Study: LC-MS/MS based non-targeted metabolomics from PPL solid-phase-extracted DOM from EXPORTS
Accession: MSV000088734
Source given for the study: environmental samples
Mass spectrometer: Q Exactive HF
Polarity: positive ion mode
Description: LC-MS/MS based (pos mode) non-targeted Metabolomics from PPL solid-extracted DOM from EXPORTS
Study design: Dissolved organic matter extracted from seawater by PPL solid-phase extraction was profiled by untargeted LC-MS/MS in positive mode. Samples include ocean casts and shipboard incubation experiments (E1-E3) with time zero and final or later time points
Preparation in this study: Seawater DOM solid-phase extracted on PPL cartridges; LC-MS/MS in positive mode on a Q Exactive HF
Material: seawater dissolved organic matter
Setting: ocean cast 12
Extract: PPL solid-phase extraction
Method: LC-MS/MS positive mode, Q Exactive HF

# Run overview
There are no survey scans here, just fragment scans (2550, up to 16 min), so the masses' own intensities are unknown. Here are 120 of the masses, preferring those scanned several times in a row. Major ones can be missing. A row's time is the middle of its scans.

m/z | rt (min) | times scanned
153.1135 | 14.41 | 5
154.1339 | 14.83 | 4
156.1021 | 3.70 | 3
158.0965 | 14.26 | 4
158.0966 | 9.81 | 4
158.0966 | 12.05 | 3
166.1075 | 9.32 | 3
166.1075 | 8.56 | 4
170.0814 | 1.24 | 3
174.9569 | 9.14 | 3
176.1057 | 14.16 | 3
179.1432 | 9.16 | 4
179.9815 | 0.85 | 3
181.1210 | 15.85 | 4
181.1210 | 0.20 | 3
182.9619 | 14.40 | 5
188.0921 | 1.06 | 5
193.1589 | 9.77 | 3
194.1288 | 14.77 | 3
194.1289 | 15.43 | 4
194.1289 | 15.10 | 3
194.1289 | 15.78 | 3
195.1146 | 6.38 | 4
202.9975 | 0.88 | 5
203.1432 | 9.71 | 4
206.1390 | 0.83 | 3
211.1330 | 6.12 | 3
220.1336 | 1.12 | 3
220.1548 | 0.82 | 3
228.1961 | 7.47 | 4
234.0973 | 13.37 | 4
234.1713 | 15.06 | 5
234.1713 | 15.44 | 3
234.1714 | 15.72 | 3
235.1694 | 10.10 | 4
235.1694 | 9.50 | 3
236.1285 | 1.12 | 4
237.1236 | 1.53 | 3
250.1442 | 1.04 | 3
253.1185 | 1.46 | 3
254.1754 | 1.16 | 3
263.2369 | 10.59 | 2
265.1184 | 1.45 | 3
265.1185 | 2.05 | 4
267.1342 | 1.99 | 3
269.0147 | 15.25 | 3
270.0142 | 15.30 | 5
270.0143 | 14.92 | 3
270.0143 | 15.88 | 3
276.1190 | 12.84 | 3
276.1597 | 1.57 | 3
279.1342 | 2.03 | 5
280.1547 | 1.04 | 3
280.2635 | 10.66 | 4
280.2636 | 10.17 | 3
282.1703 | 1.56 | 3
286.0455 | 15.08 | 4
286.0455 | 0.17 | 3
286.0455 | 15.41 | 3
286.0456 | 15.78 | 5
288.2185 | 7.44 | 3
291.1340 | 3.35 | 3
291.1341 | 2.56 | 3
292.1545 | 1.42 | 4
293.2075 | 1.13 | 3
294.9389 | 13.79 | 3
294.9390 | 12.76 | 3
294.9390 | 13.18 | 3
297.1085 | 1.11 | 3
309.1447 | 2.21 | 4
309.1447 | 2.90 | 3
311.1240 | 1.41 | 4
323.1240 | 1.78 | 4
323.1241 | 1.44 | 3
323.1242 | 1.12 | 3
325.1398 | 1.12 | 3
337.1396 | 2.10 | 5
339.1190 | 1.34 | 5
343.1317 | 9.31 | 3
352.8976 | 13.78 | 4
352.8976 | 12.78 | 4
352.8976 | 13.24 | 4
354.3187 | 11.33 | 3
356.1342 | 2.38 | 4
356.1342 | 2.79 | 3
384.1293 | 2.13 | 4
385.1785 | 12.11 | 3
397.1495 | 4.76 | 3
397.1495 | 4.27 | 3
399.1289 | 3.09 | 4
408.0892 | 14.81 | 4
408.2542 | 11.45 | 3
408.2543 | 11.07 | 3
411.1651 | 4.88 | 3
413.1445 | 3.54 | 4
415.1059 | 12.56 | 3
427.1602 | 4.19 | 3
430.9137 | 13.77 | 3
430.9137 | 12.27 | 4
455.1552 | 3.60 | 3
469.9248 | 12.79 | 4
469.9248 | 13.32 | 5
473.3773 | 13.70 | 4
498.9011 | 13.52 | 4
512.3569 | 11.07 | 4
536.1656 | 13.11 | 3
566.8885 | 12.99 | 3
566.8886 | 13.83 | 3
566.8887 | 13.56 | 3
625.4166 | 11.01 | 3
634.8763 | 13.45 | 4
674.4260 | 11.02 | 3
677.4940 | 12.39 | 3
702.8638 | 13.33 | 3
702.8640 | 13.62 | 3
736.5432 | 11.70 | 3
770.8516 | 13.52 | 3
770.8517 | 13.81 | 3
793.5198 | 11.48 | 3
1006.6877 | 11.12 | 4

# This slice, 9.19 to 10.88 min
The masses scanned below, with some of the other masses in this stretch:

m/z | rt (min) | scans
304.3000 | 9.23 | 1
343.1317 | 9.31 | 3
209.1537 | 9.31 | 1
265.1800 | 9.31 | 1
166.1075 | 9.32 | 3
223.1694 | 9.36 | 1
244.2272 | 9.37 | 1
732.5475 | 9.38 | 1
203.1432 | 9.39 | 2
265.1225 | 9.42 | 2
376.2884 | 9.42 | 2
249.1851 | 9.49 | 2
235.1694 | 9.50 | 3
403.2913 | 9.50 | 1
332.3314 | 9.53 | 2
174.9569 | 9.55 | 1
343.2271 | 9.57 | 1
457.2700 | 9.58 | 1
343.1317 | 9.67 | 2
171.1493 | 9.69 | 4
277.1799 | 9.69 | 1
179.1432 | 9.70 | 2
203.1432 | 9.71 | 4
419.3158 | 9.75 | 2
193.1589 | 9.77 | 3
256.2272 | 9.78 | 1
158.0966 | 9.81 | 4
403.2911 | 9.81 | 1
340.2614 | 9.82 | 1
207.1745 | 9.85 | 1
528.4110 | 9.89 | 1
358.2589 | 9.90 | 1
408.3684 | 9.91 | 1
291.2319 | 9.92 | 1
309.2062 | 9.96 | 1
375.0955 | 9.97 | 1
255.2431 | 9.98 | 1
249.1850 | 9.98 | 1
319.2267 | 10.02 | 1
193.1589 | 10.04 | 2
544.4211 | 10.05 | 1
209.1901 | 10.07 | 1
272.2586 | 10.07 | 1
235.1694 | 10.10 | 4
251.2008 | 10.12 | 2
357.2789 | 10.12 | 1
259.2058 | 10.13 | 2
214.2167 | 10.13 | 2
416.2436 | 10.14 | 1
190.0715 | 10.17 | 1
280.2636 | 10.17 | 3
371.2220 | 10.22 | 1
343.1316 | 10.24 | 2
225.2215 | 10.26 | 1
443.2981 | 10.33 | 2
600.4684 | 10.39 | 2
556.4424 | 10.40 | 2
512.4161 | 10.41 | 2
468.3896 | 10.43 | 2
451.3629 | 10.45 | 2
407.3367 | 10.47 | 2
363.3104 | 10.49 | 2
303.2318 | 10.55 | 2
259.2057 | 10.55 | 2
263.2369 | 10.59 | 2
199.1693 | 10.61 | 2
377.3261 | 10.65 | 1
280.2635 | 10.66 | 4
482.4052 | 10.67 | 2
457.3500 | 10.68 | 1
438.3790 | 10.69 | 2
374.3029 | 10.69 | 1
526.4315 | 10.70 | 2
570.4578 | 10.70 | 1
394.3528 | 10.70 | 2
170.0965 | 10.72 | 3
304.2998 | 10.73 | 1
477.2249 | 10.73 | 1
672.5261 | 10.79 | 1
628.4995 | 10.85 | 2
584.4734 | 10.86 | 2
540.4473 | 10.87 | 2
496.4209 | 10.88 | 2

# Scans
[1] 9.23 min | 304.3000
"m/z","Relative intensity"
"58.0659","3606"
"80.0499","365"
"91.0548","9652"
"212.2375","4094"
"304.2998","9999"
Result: [M]+ of C21H38N: Benzododecinium, CCCCCCCCCCCC[N+](C)(C)Cc1ccccc1, or an isomer much like it. Likely class: Benzene and substituted derivatives.
Annotated peaks: 58.0659 C3H8N+; 91.0548 C7H7+; 212.2375 C14H30N+; 304.2998 precursor

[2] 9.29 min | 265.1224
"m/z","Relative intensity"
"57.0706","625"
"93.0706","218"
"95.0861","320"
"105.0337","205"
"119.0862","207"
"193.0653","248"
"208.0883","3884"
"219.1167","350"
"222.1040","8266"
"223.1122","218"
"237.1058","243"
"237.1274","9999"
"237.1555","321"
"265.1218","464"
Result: Composition C18H17O2+; not identified further.
Annotated peaks: 57.0706 C4H9+; 208.0883 C15H12O+•; 222.1040 C16H14O+•; 237.1274 C17H17O+; 265.1218 precursor

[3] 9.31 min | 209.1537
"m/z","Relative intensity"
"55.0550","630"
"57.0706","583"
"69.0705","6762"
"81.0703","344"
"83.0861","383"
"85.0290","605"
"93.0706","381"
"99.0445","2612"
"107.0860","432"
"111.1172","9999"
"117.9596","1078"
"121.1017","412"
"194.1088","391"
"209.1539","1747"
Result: Composition C13H21O2+; not identified further.
Annotated peaks: 55.0550 C4H7+; 57.0706 C4H9+; 69.0705 C5H9+; 85.0290 C4H5O2+; 99.0445 C5H7O2+; 107.0860 C8H11+; 111.1172 C8H15+; 121.1017 C9H13+; 209.1539 precursor

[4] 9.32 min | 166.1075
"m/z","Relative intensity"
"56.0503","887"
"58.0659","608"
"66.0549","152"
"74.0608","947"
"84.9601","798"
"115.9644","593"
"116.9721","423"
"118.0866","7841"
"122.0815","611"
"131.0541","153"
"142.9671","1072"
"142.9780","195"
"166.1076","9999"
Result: Composition C6H16NO4+; not identified further.
Chance of each structure for C6H15NO4 [M+H]+: 2-hydroxy-N,N-bis(2-hydroxyethyl)ethanamine oxide, [O-][N+](CCO)(CCO)CCO, p=0.48; none of these, p=0.52
Annotated peaks: 56.0503 C3H6N+; 58.0659 C3H8N+; 74.0608 C3H8NO+; 118.0866 C5H12NO2+; 122.0815 C4H12NO3+; 166.1076 precursor

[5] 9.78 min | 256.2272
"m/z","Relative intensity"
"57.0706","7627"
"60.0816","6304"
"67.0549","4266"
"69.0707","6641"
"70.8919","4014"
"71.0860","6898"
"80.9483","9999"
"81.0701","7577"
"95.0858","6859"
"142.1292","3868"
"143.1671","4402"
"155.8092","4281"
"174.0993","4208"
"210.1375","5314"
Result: Composition C15H30NO2+; not identified further.
Chance of each structure for C15H26O2 [M+NH4]+: [(2E)-3,7-dimethylocta-2,6-dienyl] pentanoate, CCCCC(=O)OCC=C(C)CCC=C(C)C, p=0.04; Geranyl 3-methylbutanoate, CC(C)=CCCC(C)=CCOC(=O)CC(C)C, p=0.04; Linalyl isovalerate, C=CC(C)(CCC=C(C)C)OC(=O)CC(C)C, p=0.04; none of these, p=0.88
Annotated peaks: 57.0706 C4H9+; 60.0816 C3H10N+; 67.0549 C5H7+; 69.0707 C5H9+; 71.0860 C5H11+; 81.0701 C6H9+; 95.0858 C7H11+

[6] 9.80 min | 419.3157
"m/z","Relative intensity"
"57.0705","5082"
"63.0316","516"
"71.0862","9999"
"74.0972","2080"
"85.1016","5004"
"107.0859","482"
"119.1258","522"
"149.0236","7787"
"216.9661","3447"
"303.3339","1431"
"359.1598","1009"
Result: C26H43O4+; most likely C26H42O4 as [M+H]+. No structure assigned. Likely class: Benzene and substituted derivatives.
Annotated peaks: 57.0705 C4H9+; 71.0862 C5H11+; 85.1016 C6H13+; 107.0859 C8H11+; 149.0236 C8H5O3+

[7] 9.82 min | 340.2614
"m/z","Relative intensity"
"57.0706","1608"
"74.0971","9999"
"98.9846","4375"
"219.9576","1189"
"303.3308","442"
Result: By mass alone: 74.0971 C4H12N+, 57.0706 C4H9+.

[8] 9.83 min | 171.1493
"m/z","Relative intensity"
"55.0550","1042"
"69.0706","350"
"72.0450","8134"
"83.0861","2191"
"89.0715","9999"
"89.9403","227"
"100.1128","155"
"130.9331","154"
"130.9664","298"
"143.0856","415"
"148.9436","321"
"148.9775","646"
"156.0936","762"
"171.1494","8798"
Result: C9H19N2O+; most likely C9H18N2O as [M+H]+. No structure assigned.
Chance of each structure for C9H18N2O [M+H]+: 3-Cyclohexyl-1,1-dimethylurea, CN(C)C(=O)NC1CCCCC1, p=0.14; none of these, p=0.86
Annotated peaks: 55.0550 C4H7+; 72.0450 C3H6NO+; 83.0861 C6H11+; 89.0715 C3H9N2O+; 171.1494 precursor

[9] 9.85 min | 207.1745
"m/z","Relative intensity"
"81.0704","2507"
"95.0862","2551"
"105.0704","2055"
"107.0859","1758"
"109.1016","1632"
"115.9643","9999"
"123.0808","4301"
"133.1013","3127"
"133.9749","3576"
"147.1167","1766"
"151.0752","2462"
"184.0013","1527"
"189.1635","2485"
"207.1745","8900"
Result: C14H23O+; most likely C14H22O as [M+H]+. No structure assigned.
Annotated peaks: 81.0704 C6H9+; 95.0862 C7H11+; 105.0704 C8H9+; 107.0859 C8H11+; 109.1016 C8H13+; 123.0808 C8H11O+; 133.1013 C10H13+; 147.1167 C11H15+; 189.1635 C14H21+; 207.1745 precursor

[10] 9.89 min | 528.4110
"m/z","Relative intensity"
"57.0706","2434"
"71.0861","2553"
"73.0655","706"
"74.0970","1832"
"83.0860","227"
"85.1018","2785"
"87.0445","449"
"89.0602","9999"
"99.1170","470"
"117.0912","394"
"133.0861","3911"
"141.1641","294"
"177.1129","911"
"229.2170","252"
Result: Likely CCCCCCCCCCOCCOCCOCCOCCOCCOCCOCCOCCO or a close isomer (C26H54O9, [M+NH4]+). Likely class: Organooxygen compounds.
Annotated peaks: 57.0706 C4H9+; 71.0861 C5H11+; 73.0655 C4H9O+; 85.1018 C6H13+; 87.0445 C4H7O2+; 89.0602 C4H9O2+; 99.1170 C7H15+; 133.0861 C6H13O3+; 177.1129 C8H17O4+

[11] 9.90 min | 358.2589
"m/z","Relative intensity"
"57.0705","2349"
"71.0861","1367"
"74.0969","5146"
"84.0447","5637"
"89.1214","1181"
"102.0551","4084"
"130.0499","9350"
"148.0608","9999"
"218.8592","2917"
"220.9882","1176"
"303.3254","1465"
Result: By mass alone: 148.0608 C5H10NO4+, 130.0499 C5H8NO3+, 102.0551 C4H8NO2+, 84.0447 C4H6NO+, 74.0969 C4H12N+, 71.0861 C5H11+, 57.0705 C4H9+.

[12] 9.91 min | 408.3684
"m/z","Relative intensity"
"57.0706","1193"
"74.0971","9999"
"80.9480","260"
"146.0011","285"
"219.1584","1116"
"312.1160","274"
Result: By mass alone: 74.0971 C4H12N+, 57.0706 C4H9+.

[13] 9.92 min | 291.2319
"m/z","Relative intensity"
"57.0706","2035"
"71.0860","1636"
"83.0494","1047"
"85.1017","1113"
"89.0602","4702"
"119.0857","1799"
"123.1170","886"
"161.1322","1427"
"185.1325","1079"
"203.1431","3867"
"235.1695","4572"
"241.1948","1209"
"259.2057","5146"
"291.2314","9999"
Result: C19H31O2+; most likely C19H30O2 as [M+H]+. No structure assigned.
Annotated peaks: 57.0706 C4H9+; 71.0860 C5H11+; 83.0494 C5H7O+; 85.1017 C6H13+; 119.0857 C9H11+; 123.1170 C9H15+; 161.1322 C12H17+; 203.1431 C14H19O+; 235.1695 C15H23O2+; 259.2057 C18H27O+; 291.2314 precursor

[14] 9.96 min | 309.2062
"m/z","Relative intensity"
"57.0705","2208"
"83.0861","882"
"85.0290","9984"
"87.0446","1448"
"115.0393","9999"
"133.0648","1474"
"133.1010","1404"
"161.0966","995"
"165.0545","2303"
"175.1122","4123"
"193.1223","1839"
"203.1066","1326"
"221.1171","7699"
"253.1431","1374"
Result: C18H29O4+; most likely C18H28O4 as [M+H]+. No structure assigned.
Annotated peaks: 57.0705 C4H9+; 83.0861 C6H11+; 85.0290 C4H5O2+; 87.0446 C4H7O2+; 115.0393 C5H7O3+; 133.0648 C9H9O+; 133.1010 C10H13+; 161.0966 C11H13O+; 165.0545 C9H9O3+; 175.1122 C12H15O+; 193.1223 C12H17O2+; 221.1171 C13H17O3+

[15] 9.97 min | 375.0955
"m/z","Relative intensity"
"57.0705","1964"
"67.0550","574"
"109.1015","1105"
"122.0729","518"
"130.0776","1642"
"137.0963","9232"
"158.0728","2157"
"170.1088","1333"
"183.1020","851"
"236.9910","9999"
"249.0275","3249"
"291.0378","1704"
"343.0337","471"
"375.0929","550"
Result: By mass alone: 137.0963 C9H13O+, 109.1015 C8H13+, 67.0550 C5H7+, 57.0705 C4H9+.

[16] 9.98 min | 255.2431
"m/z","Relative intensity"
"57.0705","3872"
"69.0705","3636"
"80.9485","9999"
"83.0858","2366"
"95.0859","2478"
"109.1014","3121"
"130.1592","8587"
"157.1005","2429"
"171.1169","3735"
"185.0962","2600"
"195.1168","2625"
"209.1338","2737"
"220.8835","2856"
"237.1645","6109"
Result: Ion formula probably C15H31N2O+. Another ion of the same compound would help confirm this.

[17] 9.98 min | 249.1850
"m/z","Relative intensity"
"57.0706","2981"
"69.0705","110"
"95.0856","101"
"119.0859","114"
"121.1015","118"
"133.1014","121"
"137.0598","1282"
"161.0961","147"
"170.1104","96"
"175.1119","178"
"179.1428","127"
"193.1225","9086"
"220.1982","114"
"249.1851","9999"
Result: [M+H]+ of C16H24O2, probably 3',5'-Bis(tert-butyl)-4'-hydroxyacetophenone, CC(=O)c1cc(C(C)(C)C)c(O)c(C(C)(C)C)c1.
Chance of each structure for C16H24O2 [M+H]+: 3',5'-Bis(tert-butyl)-4'-hydroxyacetophenone, CC(=O)c1cc(C(C)(C)C)c(O)c(C(C)(C)C)c1, p=0.76; 1-(3,5-ditert-butyl-2-hydroxyphenyl)ethanone, CC(=O)c1cc(C(C)(C)C)cc(C(C)(C)C)c1O, p=0.03; 7-tert-butyl-2,2,8-trimethyl-3,4-dihydrochromen-6-ol, Cc1c2c(cc(O)c1C(C)(C)C)CCC(C)(C)O2, p=0.03; none of these, p=0.18
Annotated peaks: 57.0706 C4H9+ from *C(C)(C)C; 137.0598 C8H9O2+; 193.1225 C12H17O2+ from *c1cc(C(C)=O)cc(C(C)(C)C)c1O; 249.1851 precursor

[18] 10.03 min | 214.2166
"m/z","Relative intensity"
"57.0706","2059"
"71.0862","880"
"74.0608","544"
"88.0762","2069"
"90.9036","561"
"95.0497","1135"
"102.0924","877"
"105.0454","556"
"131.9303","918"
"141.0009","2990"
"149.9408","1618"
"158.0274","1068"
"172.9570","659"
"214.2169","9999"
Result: C13H28NO+; most likely C13H27NO as [M+H]+. No structure assigned.

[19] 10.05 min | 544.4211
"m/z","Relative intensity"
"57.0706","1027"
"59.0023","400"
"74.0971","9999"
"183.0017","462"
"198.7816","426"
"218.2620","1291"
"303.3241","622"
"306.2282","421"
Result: Formula candidates: C30H58NO7+ 0.57. Assuming C30H58NO7+: assigned product ions: 306.2282 C15H32NO5+, 74.0971 C4H12N+, 57.0706 C4H9+.

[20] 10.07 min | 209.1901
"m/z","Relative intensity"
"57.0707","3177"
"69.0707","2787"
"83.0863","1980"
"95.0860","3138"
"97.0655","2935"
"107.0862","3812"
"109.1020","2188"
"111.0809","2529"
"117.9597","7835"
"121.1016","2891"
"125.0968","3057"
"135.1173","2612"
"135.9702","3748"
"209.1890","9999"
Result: Composition C14H25O+; not identified further.
Annotated peaks: 57.0707 C4H9+; 69.0707 C5H9+; 83.0863 C6H11+; 95.0860 C7H11+; 97.0655 C6H9O+; 107.0862 C8H11+; 109.1020 C8H13+; 111.0809 C7H11O+; 121.1016 C9H13+; 125.0968 C8H13O+; 135.1173 C10H15+; 209.1890 precursor

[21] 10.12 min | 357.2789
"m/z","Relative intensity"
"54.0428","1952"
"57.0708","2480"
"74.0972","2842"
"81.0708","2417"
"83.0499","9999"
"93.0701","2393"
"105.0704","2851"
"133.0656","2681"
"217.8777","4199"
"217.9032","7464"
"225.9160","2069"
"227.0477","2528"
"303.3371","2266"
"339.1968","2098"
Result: Ion formula probably C24H37O2+.

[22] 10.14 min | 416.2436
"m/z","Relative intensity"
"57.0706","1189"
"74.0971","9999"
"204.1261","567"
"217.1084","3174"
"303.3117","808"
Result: Ion formula probably C24H34NO5+.
Annotated peaks: 57.0706 C4H9+; 74.0971 C4H12N+; 217.1084 C10H17O5+

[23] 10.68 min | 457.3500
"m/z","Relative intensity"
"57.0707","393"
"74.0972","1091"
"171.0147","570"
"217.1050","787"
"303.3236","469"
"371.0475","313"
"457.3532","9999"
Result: Ion formula probably C24H50NaO6+. Another ion of the same compound would help confirm this.

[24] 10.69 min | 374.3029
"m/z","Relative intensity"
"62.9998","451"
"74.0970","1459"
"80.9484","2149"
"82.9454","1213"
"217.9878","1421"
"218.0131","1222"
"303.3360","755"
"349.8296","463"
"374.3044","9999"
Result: Composition C22H41NNaO2+; not identified further. Another ion of the same compound would help confirm this.

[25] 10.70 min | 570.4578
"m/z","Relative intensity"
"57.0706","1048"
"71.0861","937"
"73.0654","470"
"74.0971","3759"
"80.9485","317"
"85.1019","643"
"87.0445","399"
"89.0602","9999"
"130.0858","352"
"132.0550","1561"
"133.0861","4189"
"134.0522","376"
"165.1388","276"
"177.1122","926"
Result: Ion formula probably C29H64NO9+. Likely class: Organooxygen compounds.
Annotated peaks: 57.0706 C4H9+; 71.0861 C5H11+; 73.0654 C4H9O+; 85.1019 C6H13+; 89.0602 C4H9O2+; 133.0861 C6H13O3+; 177.1122 C8H17O4+

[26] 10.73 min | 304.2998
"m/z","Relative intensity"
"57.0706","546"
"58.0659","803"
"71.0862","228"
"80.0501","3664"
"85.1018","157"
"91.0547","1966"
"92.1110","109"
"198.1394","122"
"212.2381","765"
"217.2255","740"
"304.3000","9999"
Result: [M]+ of C21H38N; a weak lead is Benzododecinium, CCCCCCCCCCCC[N+](C)(C)Cc1ccccc1 or something close to it.
Annotated peaks: 57.0706 C4H9+; 58.0659 C3H8N+; 71.0862 C5H11+; 80.0501 C5H6N+; 85.1018 C6H13+; 91.0547 C7H7+; 212.2381 C14H30N+; 304.3000 precursor

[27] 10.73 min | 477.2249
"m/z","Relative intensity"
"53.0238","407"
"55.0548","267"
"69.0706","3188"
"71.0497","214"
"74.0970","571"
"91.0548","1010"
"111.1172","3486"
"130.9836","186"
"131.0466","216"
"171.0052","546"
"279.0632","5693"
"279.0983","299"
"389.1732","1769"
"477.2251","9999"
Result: [M+Na]+ of C27H34O6; a weak lead is CC(C)C(=O)OCC(C)(C)C(OC(=O)c1ccccc1C(=O)OCc1ccccc1)C(C)C or something close to it. Likely class: Benzene and substituted derivatives.
Annotated peaks: 55.0548 C4H7+; 69.0706 C5H9+; 91.0548 C7H7+; 111.1172 C8H15+; 279.0632 C15H12NaO4+; 389.1732 C23H26NaO4+; 477.2251 precursor

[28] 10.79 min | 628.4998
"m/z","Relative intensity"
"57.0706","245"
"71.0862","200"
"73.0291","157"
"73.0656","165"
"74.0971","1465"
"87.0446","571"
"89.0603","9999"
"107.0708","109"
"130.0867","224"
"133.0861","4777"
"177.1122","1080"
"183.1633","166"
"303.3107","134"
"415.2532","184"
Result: [M+NH4]+ of C32H66O10; a weak lead is CCCCCCCCCCCCCCOCCOCCOCCOCCOCCOCCOCCOCCOCCO or something close to it. Likely class: Organooxygen compounds.
Annotated peaks: 87.0446 C4H7O2+; 89.0603 C4H9O2+; 133.0861 C6H13O3+; 177.1122 C8H17O4+

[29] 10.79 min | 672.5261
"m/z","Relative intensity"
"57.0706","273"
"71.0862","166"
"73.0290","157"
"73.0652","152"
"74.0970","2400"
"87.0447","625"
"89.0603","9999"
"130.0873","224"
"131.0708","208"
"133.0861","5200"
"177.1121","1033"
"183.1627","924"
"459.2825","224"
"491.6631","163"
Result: Ion formula probably C34H74NO11+. Likely class: Organooxygen compounds.
Annotated peaks: 87.0447 C4H7O2+; 89.0603 C4H9O2+; 133.0861 C6H13O3+; 177.1121 C8H17O4+

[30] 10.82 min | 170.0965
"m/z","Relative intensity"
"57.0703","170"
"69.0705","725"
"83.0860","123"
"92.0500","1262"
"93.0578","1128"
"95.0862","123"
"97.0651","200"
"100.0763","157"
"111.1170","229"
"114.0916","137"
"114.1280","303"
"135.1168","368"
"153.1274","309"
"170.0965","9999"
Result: Composition C12H12N+; not identified further.

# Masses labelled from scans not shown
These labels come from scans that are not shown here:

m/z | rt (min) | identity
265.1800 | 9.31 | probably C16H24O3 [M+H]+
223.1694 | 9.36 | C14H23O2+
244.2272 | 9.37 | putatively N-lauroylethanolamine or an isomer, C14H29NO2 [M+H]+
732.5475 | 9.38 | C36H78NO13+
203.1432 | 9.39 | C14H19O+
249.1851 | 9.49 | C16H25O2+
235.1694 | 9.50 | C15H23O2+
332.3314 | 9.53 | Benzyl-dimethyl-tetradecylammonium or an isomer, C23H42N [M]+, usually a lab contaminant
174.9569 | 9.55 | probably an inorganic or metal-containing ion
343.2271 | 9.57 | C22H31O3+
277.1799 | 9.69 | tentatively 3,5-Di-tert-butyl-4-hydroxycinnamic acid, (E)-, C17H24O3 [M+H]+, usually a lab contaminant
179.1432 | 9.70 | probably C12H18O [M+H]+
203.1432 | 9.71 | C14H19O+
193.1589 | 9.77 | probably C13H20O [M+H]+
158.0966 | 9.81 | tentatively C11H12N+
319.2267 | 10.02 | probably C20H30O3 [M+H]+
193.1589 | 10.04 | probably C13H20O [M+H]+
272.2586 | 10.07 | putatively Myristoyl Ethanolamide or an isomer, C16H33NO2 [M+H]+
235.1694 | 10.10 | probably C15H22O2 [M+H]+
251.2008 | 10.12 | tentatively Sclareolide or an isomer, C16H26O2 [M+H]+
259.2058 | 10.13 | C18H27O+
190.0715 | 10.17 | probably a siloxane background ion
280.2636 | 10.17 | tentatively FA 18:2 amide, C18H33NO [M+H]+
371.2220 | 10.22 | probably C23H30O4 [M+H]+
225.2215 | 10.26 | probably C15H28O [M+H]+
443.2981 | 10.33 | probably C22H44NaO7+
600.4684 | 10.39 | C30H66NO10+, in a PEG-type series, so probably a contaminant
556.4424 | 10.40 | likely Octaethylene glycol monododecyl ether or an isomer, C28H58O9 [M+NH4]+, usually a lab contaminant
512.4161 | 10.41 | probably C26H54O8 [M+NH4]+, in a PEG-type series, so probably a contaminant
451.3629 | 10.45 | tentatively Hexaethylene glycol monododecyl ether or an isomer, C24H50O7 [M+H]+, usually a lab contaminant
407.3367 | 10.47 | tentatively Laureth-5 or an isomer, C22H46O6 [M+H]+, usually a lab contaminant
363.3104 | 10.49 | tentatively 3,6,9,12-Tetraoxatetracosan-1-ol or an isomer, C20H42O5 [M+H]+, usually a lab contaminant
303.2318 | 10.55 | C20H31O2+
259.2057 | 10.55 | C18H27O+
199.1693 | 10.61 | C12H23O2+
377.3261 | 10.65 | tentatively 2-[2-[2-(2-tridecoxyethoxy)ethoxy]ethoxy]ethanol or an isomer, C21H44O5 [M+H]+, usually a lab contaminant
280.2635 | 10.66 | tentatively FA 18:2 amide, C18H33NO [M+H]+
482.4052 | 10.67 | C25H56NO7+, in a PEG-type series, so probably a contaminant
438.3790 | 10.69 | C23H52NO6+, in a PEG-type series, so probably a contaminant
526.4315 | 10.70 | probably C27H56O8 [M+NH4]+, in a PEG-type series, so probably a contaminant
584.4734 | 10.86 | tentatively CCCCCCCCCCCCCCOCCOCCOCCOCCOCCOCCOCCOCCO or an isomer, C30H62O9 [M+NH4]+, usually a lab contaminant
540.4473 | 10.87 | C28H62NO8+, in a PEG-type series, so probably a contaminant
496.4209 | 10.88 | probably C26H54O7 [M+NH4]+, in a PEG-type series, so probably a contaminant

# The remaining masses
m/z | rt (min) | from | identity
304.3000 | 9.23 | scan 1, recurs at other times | Benzododecinium or an isomer, C21H38N [M]+, usually a lab contaminant (perhaps background, or a peak's tail)
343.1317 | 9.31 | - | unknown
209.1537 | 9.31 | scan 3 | C13H21O2+
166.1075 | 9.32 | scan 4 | C6H16NO4+
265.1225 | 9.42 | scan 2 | C18H17O2+
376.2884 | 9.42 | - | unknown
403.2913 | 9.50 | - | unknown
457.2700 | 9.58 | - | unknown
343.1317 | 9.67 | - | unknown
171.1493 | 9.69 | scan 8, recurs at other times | probably C9H18N2O [M+H]+ (perhaps background, or a peak's tail)
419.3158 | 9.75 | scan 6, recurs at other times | probably C26H42O4 [M+H]+ (perhaps background, or a peak's tail)
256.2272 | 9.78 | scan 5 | C15H30NO2+
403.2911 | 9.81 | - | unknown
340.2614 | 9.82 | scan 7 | unknown
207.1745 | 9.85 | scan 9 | probably C14H22O [M+H]+
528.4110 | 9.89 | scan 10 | likely CCCCCCCCCCOCCOCCOCCOCCOCCOCCOCCOCCO or an isomer, C26H54O9 [M+NH4]+, usually a lab contaminant
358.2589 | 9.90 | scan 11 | unknown
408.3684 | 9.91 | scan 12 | unknown
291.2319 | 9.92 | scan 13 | probably C19H30O2 [M+H]+
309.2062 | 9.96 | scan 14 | probably C18H28O4 [M+H]+
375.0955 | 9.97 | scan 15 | unknown
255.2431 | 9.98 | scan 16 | tentatively C15H31N2O+
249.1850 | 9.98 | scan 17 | likely 3',5'-Bis(tert-butyl)-4'-hydroxyacetophenone, C16H24O2 [M+H]+, usually a lab contaminant
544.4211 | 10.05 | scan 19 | unknown
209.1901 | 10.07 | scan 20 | C14H25O+
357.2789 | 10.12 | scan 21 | tentatively C24H37O2+
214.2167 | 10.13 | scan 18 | probably C13H27NO [M+H]+
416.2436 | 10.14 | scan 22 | tentatively C24H34NO5+
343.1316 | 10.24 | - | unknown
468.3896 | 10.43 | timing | probably [M+NH4]+ of the molecule that gives 451.3629 (tentatively Hexaethylene glycol monododecyl ether or an isomer), usually a lab contaminant
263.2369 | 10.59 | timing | probably [M+H-NH3]+ of the molecule that gives 280.2635 (tentatively FA 18:2 amide)
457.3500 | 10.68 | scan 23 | tentatively C24H50NaO6+
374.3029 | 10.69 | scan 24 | probably C22H41NNaO2+
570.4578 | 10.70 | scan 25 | tentatively C29H64NO9+, in a PEG-type series, so probably a contaminant
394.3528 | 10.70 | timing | probably [M+NH4]+ of the molecule that gives 377.3261 (C21H44O5), usually a lab contaminant
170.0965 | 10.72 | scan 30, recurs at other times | probably C12H12N+ (perhaps background, or a peak's tail)
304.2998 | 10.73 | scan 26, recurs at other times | tentatively Benzododecinium or an isomer, C21H38N [M]+, usually a lab contaminant (perhaps background, or a peak's tail)
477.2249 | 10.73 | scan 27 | tentatively CC(C)C(=O)OCC(C)(C)C(OC(=O)c1ccccc1C(=O)OCc1ccccc1)C(C)C or an isomer, C27H34O6 [M+Na]+, usually a lab contaminant
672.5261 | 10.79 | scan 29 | tentatively C34H74NO11+, in a PEG-type series, so probably a contaminant
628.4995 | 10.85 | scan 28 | tentatively CCCCCCCCCCCCCCOCCOCCOCCOCCOCCOCCOCCOCCOCCO or an isomer, C32H66O10 [M+NH4]+, usually a lab contaminant

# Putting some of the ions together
- At 10.45 min, 2 masses probably come from one molecule, tentatively Hexaethylene glycol monododecyl ether or an isomer (C24H50O7), usually a lab contaminant: 451.3629 [M+H]+ and 468.3896 [M+NH4]+.
- At 10.65 min, 2 masses probably come from one molecule, tentatively 2-[2-[2-(2-tridecoxyethoxy)ethoxy]ethoxy]ethanol or an isomer (C21H44O5), usually a lab contaminant: 377.3261 [M+H]+ and 394.3528 [M+NH4]+.
- At 10.66 min, 2 masses probably come from one molecule, tentatively FA 18:2 amide (C18H33NO): 280.2635 [M+H]+ and 263.2369 [M+H-NH3]+.